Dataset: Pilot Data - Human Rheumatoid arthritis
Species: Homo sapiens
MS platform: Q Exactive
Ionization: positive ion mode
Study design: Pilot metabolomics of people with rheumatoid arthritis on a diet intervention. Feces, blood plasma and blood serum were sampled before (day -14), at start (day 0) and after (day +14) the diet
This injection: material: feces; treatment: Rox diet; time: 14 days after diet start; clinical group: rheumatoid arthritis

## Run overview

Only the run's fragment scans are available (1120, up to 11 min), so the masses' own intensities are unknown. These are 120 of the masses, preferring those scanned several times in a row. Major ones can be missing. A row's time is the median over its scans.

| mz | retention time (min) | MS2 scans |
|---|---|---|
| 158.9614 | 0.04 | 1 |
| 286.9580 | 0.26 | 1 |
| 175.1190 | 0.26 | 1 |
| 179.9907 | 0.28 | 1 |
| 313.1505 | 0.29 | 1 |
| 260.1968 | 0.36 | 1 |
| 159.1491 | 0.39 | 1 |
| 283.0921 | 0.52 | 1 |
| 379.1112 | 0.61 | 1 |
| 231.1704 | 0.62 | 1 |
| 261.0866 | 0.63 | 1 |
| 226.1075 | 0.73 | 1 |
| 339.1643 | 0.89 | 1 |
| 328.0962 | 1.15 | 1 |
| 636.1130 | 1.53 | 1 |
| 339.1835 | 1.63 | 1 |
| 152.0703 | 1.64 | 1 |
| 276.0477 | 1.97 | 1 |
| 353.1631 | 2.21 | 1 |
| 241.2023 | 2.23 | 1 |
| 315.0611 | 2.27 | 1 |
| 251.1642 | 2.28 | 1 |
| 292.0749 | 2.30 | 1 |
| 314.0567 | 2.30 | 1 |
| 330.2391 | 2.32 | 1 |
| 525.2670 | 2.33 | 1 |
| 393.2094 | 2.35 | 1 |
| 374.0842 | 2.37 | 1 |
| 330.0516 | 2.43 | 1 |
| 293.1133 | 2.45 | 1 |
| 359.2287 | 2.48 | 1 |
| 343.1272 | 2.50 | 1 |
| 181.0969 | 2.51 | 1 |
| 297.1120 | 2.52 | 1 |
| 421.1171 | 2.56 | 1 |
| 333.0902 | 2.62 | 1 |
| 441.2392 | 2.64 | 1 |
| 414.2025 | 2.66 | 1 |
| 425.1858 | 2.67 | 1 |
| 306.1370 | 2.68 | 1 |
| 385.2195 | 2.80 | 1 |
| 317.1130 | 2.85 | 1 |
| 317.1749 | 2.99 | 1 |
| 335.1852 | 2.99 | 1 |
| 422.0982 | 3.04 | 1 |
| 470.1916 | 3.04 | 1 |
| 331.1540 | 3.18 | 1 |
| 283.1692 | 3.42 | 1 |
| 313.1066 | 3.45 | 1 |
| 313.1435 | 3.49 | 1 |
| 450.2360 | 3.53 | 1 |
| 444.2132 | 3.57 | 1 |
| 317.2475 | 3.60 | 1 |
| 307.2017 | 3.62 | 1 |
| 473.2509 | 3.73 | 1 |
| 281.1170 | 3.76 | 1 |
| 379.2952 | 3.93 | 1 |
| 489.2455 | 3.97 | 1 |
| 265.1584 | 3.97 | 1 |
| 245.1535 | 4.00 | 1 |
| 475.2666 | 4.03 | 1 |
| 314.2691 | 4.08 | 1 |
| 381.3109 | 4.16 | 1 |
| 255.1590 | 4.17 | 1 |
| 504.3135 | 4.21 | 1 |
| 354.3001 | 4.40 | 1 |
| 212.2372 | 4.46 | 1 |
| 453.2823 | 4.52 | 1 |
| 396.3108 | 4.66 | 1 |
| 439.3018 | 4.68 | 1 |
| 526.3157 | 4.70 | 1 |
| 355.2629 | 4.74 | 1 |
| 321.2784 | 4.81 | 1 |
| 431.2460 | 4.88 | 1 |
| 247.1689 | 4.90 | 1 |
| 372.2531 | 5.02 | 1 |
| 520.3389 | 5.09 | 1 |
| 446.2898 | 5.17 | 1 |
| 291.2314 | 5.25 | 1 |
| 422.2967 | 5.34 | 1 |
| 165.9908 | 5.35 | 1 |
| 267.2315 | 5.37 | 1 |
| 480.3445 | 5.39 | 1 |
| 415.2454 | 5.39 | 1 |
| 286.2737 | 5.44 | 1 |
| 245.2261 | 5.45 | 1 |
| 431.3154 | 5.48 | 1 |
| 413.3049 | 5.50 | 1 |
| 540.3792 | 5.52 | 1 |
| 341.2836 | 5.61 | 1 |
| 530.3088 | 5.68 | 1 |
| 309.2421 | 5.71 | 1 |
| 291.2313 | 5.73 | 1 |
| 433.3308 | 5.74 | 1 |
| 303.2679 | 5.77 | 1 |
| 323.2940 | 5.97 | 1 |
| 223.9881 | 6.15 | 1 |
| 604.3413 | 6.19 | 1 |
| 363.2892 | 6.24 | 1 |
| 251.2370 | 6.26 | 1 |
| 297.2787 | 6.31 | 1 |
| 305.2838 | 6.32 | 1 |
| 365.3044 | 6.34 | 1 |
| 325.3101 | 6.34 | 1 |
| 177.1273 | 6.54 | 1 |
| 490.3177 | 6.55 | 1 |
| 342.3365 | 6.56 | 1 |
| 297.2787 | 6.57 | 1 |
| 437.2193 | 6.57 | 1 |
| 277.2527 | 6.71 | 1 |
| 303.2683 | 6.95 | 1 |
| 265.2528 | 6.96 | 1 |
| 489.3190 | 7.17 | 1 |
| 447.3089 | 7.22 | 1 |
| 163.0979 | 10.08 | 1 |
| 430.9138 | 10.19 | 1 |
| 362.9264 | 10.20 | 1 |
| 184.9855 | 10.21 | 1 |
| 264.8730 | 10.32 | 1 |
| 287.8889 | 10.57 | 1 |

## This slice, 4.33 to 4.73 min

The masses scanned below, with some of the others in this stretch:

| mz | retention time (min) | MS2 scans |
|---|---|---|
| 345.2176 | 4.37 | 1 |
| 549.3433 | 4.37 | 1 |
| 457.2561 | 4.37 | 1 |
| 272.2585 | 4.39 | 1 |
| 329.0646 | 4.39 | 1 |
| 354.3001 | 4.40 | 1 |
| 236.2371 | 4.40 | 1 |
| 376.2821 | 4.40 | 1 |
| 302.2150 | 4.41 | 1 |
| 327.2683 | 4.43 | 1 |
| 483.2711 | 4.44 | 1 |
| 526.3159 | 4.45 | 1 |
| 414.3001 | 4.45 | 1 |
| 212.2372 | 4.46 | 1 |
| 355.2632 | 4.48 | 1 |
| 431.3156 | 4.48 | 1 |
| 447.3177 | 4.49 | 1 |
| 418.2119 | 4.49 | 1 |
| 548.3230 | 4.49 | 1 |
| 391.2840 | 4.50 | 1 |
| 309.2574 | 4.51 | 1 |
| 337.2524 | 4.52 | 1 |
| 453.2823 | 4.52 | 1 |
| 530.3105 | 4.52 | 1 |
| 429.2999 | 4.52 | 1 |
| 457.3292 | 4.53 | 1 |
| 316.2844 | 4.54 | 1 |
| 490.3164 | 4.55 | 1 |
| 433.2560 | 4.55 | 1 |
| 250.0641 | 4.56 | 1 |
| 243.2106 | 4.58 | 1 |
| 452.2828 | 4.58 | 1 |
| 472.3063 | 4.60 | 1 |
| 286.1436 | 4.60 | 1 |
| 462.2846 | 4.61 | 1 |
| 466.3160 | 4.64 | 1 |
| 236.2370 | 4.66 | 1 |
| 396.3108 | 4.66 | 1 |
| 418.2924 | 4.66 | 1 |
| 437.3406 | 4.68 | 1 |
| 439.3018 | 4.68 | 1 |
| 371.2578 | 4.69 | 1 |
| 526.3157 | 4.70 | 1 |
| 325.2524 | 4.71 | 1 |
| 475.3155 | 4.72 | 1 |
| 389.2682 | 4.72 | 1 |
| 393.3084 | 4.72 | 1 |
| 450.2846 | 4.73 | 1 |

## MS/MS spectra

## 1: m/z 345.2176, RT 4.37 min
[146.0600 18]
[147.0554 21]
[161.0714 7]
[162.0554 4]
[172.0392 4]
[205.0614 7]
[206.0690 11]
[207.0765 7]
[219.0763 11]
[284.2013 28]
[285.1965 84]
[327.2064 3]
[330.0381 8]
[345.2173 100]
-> Likely formula C20H28N2O3 ([M+H]+, ion C20H29N2O3+). Confidence 0.85.
Assigned peaks: 345.2173: precursor; 285.1965: C18H25N2O+ (loss of C2H4O2); 284.2013: C19H26NO+ (loss of CH3NO2); 219.0763: C11H11N2O3+; 207.0765: C10H11N2O3+; 206.0690: C10H10N2O3+•; 205.0614: C10H9N2O3+; 172.0392: C10H6NO2+; 162.0554: C9H8NO2+; 161.0714: C9H9N2O+; 147.0554: C8H7N2O+; 146.0600: C9H8NO+

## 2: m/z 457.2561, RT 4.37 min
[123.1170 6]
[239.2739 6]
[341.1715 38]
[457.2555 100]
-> Best ion formula, uncertain: C25H38NaO6+. Confidence 0.85.
Ranked candidates for C25H38O6 [M+Na]+: 6`-Hydroxymethyl Simvastatin, CCC(C)(C)C(=O)OC1CC(CO)C=C2C=CC(C)C(CCC3CC(O)CC(=O)O3)C21, p=0.26; CCC(C)(C)C(=O)OC1CC(C)C(O)C2=C1C(CCC1CC(O)CC(=O)O1)C(C)C=C2, p=0.07; 6-Hydroxysimvastatin, (6S)-, CCC(C)(C)C(=O)OC1CC(C)(O)C=C2C=CC(C)C(CCC3CC(O)CC(=O)O3)C21, p=0.07; CCC(C)(C)C(=O)OC1C(O)C(C)C=C2C=CC(C)C(CCC3CC(O)CC(=O)O3)C21, p=0.07; CCC(C)(C)C(=O)OC1CC(C)C=C2C=C(O)C(C)C(CCC3CC(O)CC(=O)O3)C21, p=0.06; something else, p=0.47
Assigned peaks: 457.2555: precursor; 341.1715: C19H26NaO4+; 239.2739: C17H35+; 123.1170: C9H15+

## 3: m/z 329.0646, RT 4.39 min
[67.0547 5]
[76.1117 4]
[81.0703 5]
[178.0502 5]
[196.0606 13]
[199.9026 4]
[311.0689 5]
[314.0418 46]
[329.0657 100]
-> Fragments with one fitting formula: 81.0703 C6H9+, 67.0547 C5H7+. Formula candidates: C11H14N4O6P+, score 0.25. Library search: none.

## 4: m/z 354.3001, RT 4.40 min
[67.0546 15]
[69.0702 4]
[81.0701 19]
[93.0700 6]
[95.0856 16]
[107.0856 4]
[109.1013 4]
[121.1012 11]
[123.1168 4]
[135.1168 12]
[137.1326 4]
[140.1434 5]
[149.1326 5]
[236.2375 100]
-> Likely formula C21H39NO3 ([M+H]+, ion C21H40NO3+). Confidence 0.89.
Assigned peaks: 236.2375: C16H30N+; 149.1326: C11H17+; 140.1434: C9H18N+; 137.1326: C10H17+; 135.1168: C10H15+; 123.1168: C9H15+; 121.1012: C9H13+; 109.1013: C8H13+; 107.0856: C8H11+; 95.0856: C7H11+; 93.0700: C7H9+; 81.0701: C6H9+; 69.0702: C5H9+; 67.0546: C5H7+

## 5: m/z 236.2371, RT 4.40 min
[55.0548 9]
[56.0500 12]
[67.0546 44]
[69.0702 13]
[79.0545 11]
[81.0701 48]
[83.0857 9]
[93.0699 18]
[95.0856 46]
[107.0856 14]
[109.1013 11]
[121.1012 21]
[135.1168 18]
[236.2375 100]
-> Composition C16H30N+; not identified further. Confidence 0.99.
Assigned peaks: 236.2375: precursor; 135.1168: C10H15+; 121.1012: C9H13+; 109.1013: C8H13+; 107.0856: C8H11+; 95.0856: C7H11+; 93.0699: C7H9+; 83.0857: C6H11+; 81.0701: C6H9+; 79.0545: C6H7+; 69.0702: C5H9+; 67.0546: C5H7+; 56.0500: C3H6N+; 55.0548: C4H7+

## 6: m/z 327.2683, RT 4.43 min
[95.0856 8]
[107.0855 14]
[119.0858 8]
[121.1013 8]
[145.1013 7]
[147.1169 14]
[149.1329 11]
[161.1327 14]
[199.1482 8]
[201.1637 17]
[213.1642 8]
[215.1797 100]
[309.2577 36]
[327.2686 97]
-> Composition C23H35O+; not identified further. Confidence 1.00. Class: Steroids and steroid derivatives.
Ranked candidates for C23H34O [M+H]+: C=C1C=CCC23CCC4C(CCC5CC(O)CCC54C)C2CCC13, p=0.07; C#CC(C)C1CCC2C3CC=C4CC(O)CCC4(C)C3CCC12C, p=0.06; CC1CC(O)CC2CCC3=C4CCC5CCCCC5C4=CCC3C12, p=0.03; something else, p=0.84
Assigned peaks: 327.2686: precursor; 309.2577: C23H33+ (loss of H2O); 215.1797: C16H23+; 213.1642: C16H21+; 201.1637: C15H21+; 199.1482: C15H19+; 161.1327: C12H17+; 149.1329: C11H17+; 147.1169: C11H15+; 145.1013: C11H13+; 121.1013: C9H13+; 119.0858: C9H11+; 107.0855: C8H11+; 95.0856: C7H11+

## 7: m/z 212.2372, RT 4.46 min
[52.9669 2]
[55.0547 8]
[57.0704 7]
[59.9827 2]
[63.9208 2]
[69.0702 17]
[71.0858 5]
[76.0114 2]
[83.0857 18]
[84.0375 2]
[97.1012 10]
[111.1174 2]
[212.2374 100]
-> Composition C14H30N+; not identified further. Confidence 1.00.
Assigned peaks: 212.2374: precursor; 111.1174: C8H15+; 97.1012: C7H13+; 83.0857: C6H11+; 71.0858: C5H11+; 69.0702: C5H9+; 57.0704: C4H9+; 55.0547: C4H7+

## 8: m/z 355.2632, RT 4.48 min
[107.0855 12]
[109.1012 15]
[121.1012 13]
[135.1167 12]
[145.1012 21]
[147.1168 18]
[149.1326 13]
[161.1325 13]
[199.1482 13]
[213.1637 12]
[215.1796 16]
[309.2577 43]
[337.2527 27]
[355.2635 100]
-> Composition C24H35O2+; not identified further. May be an in-source fragment. Confidence 1.00.
Assigned peaks: 355.2635: precursor; 337.2527: C24H33O+ (loss of H2O); 309.2577: C23H33+ (loss of CH2O2); 215.1796: C16H23+; 213.1637: C16H21+; 199.1482: C15H19+; 161.1325: C12H17+; 149.1326: C11H17+; 147.1168: C11H15+; 145.1012: C11H13+; 135.1167: C10H15+; 121.1012: C9H13+; 109.1012: C8H13+; 107.0855: C8H11+

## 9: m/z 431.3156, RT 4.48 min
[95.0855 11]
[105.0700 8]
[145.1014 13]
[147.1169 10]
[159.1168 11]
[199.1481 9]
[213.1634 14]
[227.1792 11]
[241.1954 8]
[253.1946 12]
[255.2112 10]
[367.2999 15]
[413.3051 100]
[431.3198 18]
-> Composition C27H43O4+; not identified further. Confidence 1.00. Class: Steroids and steroid derivatives.
Assigned peaks: 431.3198: precursor; 413.3051: C27H41O3+ (loss of H2O); 367.2999: C26H39O+ (loss of CH2O2 + H2O); 255.2112: C19H27+; 253.1946: C19H25+; 241.1954: C18H25+; 227.1792: C17H23+; 213.1634: C16H21+; 199.1481: C15H19+; 159.1168: C12H15+; 147.1169: C11H15+; 145.1014: C11H13+; 105.0700: C8H9+; 95.0855: C7H11+

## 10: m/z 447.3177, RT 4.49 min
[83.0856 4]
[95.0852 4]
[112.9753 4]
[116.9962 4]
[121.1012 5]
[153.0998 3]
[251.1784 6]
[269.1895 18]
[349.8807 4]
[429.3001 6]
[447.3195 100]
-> Fragments with one fitting formula: 121.1012 C9H13+, 95.0852 C7H11+, 83.0856 C6H11+. No confident formula. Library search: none.

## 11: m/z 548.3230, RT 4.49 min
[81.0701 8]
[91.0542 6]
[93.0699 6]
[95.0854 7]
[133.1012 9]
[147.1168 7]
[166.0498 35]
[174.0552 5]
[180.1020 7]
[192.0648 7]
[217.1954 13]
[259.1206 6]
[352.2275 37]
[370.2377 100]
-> Best ion formula, uncertain: C30H46NO8+. Another ion of the same compound would help confirm this. Confidence 0.54.
Assigned peaks: 370.2377: C23H32NO3+; 352.2275: C23H30NO2+; 217.1954: C16H25+; 192.0648: C10H10NO3+; 180.1020: C10H14NO2+; 174.0552: C10H8NO2+; 166.0498: C8H8NO3+; 147.1168: C11H15+; 133.1012: C10H13+; 95.0854: C7H11+; 93.0699: C7H9+; 91.0542: C7H7+; 81.0701: C6H9+

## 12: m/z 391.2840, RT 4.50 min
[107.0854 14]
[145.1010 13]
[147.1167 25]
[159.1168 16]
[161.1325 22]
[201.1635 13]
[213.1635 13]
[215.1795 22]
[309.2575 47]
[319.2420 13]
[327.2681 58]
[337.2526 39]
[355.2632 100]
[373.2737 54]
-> C24H38O4, seen as [M+H]+. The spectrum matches 12-Ketolithocholic acid, CC(CCC(=O)O)C1CCC2C3CCC4CC(O)CCC4(C)C3CC(=O)C12C (MSI level 2).
Assigned peaks: 373.2737: C24H37O3+ (loss of H2O); 355.2632: C24H35O2+ (loss of 2 H2O); 337.2526: C24H33O+ (loss of 3 H2O); 327.2681: C23H35O+ (loss of CH2O2 + H2O); 319.2420: C24H31+; 309.2575: C23H33+; 215.1795: C16H23+; 213.1635: C16H21+; 201.1635: C15H21+; 161.1325: C12H17+; 159.1168: C12H15+; 147.1167: C11H15+; 145.1010: C11H13+; 107.0854: C8H11+

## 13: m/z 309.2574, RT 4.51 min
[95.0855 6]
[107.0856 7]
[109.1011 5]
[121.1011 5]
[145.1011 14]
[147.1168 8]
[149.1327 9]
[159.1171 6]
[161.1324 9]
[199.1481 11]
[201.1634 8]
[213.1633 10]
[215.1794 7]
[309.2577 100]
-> Composition C23H33+; not identified further. Another ion of the same compound would help confirm this. Confidence 0.98.
Assigned peaks: 309.2577: precursor; 215.1794: C16H23+ (loss of C7H10); 213.1633: C16H21+ (loss of C7H12); 201.1634: C15H21+; 199.1481: C15H19+; 161.1324: C12H17+; 159.1171: C12H15+; 149.1327: C11H17+; 147.1168: C11H15+; 145.1011: C11H13+; 121.1011: C9H13+; 109.1011: C8H13+; 107.0856: C8H11+; 95.0855: C7H11+

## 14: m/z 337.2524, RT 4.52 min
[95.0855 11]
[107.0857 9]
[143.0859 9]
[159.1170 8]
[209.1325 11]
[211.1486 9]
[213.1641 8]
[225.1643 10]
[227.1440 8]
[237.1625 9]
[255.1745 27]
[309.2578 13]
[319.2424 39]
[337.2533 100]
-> Composition C24H33O+; not identified further. Confidence 0.90.
Assigned peaks: 337.2533: precursor; 319.2424: C24H31+ (loss of H2O); 309.2578: C23H33+ (loss of CO); 255.1745: C18H23O+ (loss of C6H10); 227.1440: C16H19O+; 225.1643: C17H21+; 213.1641: C16H21+; 211.1486: C16H19+; 209.1325: C16H17+; 159.1170: C12H15+; 143.0859: C11H11+; 107.0857: C8H11+; 95.0855: C7H11+

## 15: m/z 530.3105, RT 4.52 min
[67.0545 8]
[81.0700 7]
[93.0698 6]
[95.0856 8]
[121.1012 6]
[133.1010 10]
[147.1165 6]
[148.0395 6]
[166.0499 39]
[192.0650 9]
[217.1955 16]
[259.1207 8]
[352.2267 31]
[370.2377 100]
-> Best ion formula, uncertain: C30H44NO7+. Confidence 0.80.
Assigned peaks: 370.2377: C23H32NO3+; 352.2267: C23H30NO2+; 217.1955: C16H25+; 192.0650: C10H10NO3+; 166.0499: C8H8NO3+; 148.0395: C8H6NO2+; 147.1165: C11H15+; 133.1010: C10H13+; 121.1012: C9H13+; 95.0856: C7H11+; 93.0698: C7H9+; 81.0700: C6H9+; 67.0545: C5H7+

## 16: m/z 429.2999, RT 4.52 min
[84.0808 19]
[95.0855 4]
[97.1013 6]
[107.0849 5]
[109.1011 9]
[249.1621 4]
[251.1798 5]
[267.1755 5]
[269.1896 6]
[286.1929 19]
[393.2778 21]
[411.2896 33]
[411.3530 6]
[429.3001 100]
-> Mass differences fit H2O to 411.2896. Fragments with one fitting formula: 109.1011 C8H13+, 107.0849 C8H11+, 97.1013 C7H13+, 95.0855 C7H11+, 84.0808 C5H10N+. Often a marker: 84.0808 (lysine or pipecolate immonium); isomers are possible. No confident formula. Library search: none.

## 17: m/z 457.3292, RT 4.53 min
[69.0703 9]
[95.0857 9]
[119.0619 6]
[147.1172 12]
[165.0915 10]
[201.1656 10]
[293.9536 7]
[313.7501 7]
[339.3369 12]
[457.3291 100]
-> Best ion formula, uncertain: C27H46NaO4+. This scan alone may not settle the call.

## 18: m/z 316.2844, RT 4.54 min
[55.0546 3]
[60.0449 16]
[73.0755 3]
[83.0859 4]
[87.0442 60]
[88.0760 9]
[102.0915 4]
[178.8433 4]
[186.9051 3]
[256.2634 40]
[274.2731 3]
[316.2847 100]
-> Likely formula C18H37NO3 ([M+H]+, ion C18H38NO3+). Confidence 0.90.
Ranked candidates for C18H37NO3 [M+H]+: 2-[dodecyl(2-hydroxyethyl)amino]ethyl acetate, CCCCCCCCCCCCN(CCO)CCOC(C)=O, p=0.22; something else, p=0.78
Assigned peaks: 316.2847: precursor; 274.2731: C16H36NO2+ (loss of C2H2O); 256.2634: C16H34NO+ (loss of C2H4O2); 102.0915: C5H12NO+; 88.0760: C4H10NO+; 87.0442: C4H7O2+; 83.0859: C6H11+; 60.0449: C2H6NO+; 55.0546: C4H7+

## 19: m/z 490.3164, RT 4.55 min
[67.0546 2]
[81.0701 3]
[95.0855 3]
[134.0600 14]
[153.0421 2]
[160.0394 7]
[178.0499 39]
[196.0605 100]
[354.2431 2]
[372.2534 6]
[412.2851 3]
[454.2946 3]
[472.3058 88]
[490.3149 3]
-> Precursor ion composition C28H44NO6+; no structure assigned.
Assigned peaks: 490.3149: precursor; 472.3058: C28H42NO5+ (loss of H2O); 372.2534: C23H34NO3+; 196.0605: C9H10NO4+; 178.0499: C9H8NO3+; 160.0394: C9H6NO2+; 134.0600: C8H8NO+

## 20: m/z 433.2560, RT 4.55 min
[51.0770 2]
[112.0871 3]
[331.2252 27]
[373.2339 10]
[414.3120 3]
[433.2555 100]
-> Composition C23H38NaO6+; not identified further. Confidence 0.96.
Assigned peaks: 433.2555: precursor; 373.2339: C21H34NaO4+ (loss of C2H4O2); 331.2252: C19H32NaO3+

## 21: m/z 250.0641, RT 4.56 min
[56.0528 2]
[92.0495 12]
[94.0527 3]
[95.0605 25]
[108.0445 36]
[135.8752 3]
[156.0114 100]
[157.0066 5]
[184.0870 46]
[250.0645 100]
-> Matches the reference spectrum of Sulfapyridine. Formula C11H11N3O2S, ion [M+H]+, structure Nc1ccc(S(=O)(=O)Nc2ccccn2)cc1.
Assigned peaks: 250.0645: precursor; 184.0870: C11H10N3+ (loss of H2O2S); 157.0066: C5H5N2O2S+ from *S(=O)(=O)Nc1ccccn1; 156.0114: C6H6NO2S+ from *S(=O)(=O)c1ccc(N)cc1; 108.0445: C6H6NO+; 95.0605: C5H7N2+ from *Nc1ccccn1; 92.0495: C6H6N+ from *c1ccc(N)cc1

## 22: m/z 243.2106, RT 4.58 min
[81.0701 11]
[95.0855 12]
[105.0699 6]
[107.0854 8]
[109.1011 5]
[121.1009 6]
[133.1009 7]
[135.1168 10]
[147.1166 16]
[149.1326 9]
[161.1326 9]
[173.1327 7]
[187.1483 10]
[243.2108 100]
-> Composition C18H27+; not identified further. Confidence 1.00.
Assigned peaks: 243.2108: precursor; 187.1483: C14H19+ (loss of C4H8); 173.1327: C13H17+ (loss of C5H10); 161.1326: C12H17+ (loss of C6H10); 149.1326: C11H17+ (loss of C7H10); 147.1166: C11H15+ (loss of C7H12); 135.1168: C10H15+; 133.1009: C10H13+; 121.1009: C9H13+; 109.1011: C8H13+; 107.0854: C8H11+; 105.0699: C8H9+; 95.0855: C7H11+; 81.0701: C6H9+

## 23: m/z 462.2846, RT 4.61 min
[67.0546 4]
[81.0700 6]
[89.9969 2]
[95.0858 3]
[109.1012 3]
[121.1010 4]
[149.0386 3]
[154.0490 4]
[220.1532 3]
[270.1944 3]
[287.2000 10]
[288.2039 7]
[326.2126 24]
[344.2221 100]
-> Best ion formula, uncertain: C26H40NO6+. Confidence 0.80.
Assigned peaks: 344.2221: C21H30NO3+; 326.2126: C21H28NO2+; 287.2000: C19H27O2+; 81.0700: C6H9+

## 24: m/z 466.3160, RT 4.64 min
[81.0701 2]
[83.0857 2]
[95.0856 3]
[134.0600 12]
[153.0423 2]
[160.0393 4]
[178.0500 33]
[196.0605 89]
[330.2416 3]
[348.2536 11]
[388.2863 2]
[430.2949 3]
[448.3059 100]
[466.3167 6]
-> Likely formula C26H43NO6 ([M+H]+, ion C26H44NO6+). Confidence 0.91.
Assigned peaks: 466.3167: precursor; 448.3059: C26H42NO5+ (loss of H2O); 348.2536: C21H34NO3+; 196.0605: C9H10NO4+; 178.0500: C9H8NO3+; 134.0600: C8H8NO+

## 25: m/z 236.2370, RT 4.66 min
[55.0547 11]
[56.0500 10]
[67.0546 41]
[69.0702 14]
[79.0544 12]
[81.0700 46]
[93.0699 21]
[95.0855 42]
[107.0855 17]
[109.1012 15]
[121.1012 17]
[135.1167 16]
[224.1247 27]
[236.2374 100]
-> Composition C16H30N+; not identified further. Confidence 0.99.
Assigned peaks: 236.2374: precursor; 135.1167: C10H15+; 121.1012: C9H13+; 109.1012: C8H13+; 107.0855: C8H11+; 95.0855: C7H11+; 93.0699: C7H9+; 81.0700: C6H9+; 79.0544: C6H7+; 69.0702: C5H9+; 67.0546: C5H7+; 56.0500: C3H6N+; 55.0547: C4H7+

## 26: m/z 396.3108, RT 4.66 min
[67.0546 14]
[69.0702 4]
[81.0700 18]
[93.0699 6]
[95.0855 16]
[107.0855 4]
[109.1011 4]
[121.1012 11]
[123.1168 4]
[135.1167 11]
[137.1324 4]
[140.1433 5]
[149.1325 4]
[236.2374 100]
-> Composition C23H42NO4+; not identified further. Confidence 0.94.
Assigned peaks: 236.2374: C16H30N+; 149.1325: C11H17+; 140.1433: C9H18N+; 137.1324: C10H17+; 135.1167: C10H15+; 123.1168: C9H15+; 121.1012: C9H13+; 109.1011: C8H13+; 107.0855: C8H11+; 95.0855: C7H11+; 93.0699: C7H9+; 81.0700: C6H9+; 67.0546: C5H7+

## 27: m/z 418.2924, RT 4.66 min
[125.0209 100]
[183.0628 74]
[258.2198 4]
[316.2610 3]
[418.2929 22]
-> Composition C23H41NNaO4+; not identified further. Another ion of the same compound would help confirm this. Confidence 0.92.
Assigned peaks: 418.2929: precursor; 258.2198: C16H29NNa+; 183.0628: C7H12NaO4+; 125.0209: C4H6NaO3+

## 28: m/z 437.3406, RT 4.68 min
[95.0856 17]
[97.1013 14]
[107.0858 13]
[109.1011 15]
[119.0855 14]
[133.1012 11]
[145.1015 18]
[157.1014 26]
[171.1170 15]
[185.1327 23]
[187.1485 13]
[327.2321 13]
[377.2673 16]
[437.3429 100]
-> Composition C30H45O2+; not identified further. Confidence 1.00.
Assigned peaks: 437.3429: precursor; 327.2321: C22H31O2+; 187.1485: C14H19+; 185.1327: C14H17+; 171.1170: C13H15+; 157.1014: C12H13+; 145.1015: C11H13+; 133.1012: C10H13+; 119.0855: C9H11+; 109.1011: C8H13+; 107.0858: C8H11+; 97.1013: C7H13+; 95.0856: C7H11+

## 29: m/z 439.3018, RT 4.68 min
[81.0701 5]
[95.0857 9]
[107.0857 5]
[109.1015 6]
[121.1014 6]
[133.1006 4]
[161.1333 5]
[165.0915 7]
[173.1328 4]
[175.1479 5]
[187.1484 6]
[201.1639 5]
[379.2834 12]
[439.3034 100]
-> Fragments with one fitting formula: 173.1328 C13H17+, 165.0915 C10H13O2+, 121.1014 C9H13+, 109.1015 C8H13+, 107.0857 C8H11+, 95.0857 C7H11+, 81.0701 C6H9+. No confident formula. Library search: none.

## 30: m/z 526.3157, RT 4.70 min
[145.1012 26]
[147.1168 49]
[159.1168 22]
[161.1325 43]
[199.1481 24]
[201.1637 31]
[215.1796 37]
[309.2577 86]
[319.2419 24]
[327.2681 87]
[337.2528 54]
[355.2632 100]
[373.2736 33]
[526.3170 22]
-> Formula candidates: C31H44NO6+, score 0.87. Under C31H44NO6+: peaks explained: 373.2736 C24H37O3+, 355.2632 C24H35O2+, 337.2528 C24H33O+, 327.2681 C23H35O+, 319.2419 C24H31+, 309.2577 C23H33+, 215.1796 C16H23+, 201.1637 C15H21+, 199.1481 C15H19+, 161.1325 C12H17+, 159.1168 C12H15+, 147.1168 C11H15+, 145.1012 C11H13+. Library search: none. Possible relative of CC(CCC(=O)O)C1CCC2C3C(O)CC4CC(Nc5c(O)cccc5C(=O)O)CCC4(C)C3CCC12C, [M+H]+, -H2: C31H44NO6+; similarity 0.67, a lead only.

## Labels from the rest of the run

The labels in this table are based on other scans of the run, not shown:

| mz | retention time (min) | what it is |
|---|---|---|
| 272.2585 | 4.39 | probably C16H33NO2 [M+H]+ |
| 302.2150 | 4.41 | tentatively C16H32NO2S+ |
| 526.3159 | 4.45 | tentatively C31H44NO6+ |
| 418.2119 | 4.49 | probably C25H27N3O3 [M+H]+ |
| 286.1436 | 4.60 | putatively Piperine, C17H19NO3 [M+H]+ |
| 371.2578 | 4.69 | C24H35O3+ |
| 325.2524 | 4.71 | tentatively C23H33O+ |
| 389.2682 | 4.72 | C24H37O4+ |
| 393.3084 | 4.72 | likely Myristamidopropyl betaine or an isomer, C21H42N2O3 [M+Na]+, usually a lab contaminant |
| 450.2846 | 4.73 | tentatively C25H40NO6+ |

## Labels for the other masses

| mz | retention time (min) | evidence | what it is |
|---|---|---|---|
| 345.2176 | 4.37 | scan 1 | probably C20H28N2O3 [M+H]+ |
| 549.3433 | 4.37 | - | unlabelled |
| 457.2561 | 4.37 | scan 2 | tentatively C25H38NaO6+ |
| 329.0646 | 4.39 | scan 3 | unlabelled |
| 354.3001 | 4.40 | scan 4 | probably C21H39NO3 [M+H]+ |
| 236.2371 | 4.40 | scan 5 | C16H30N+ |
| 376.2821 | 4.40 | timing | probably [M+Na]+ of the molecule that gives 354.3001 (C21H39NO3) |
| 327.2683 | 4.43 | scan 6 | C23H35O+ |
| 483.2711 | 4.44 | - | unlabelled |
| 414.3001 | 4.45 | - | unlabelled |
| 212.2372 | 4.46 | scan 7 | C14H30N+ |
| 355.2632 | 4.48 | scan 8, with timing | probably [M+H-2H2O]+ of the molecule that gives 391.2840 (putatively 12-Ketolithocholic acid) |
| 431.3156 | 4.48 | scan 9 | C27H43O4+ |
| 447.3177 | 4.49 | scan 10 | unlabelled |
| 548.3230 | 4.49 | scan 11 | tentatively C30H46NO8+ |
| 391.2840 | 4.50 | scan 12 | putatively 12-Ketolithocholic acid, C24H38O4 [M+H]+ |
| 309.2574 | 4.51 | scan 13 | probably C23H33+ |
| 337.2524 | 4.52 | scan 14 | C24H33O+ |
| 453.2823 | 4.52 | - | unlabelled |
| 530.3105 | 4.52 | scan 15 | tentatively C30H44NO7+ |
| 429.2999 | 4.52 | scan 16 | unlabelled |
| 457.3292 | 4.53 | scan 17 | tentatively C27H46NaO4+ |
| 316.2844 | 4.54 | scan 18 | probably C18H37NO3 [M+H]+ |
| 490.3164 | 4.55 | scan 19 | C28H44NO6+ |
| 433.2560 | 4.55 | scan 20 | C23H38NaO6+ |
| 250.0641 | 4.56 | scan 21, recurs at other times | putatively Sulfapyridine, C11H11N3O2S [M+H]+, often an added standard (perhaps background, or a peak's tail) |
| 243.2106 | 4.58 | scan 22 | C18H27+ |
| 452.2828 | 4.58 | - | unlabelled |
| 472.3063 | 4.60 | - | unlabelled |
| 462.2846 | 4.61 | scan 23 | tentatively C26H40NO6+ |
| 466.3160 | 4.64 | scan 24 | probably C26H43NO6 [M+H]+ |
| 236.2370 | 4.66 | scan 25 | C16H30N+ |
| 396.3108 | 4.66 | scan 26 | C23H42NO4+ |
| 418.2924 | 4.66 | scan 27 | probably C23H41NNaO4+ |
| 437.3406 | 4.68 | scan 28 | C30H45O2+ |
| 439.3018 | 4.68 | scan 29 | unlabelled |
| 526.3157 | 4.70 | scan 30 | unlabelled |
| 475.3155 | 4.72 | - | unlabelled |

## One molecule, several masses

- At 4.40 min, 2 masses probably come from one molecule, C21H39NO3: 354.3001 [M+H]+ and 376.2821 [M+Na]+.
- At 4.50 min, 2 masses probably come from one molecule, putatively 12-Ketolithocholic acid (C24H38O4): 391.2840 [M+H]+ and 355.2632 [M+H-2H2O]+.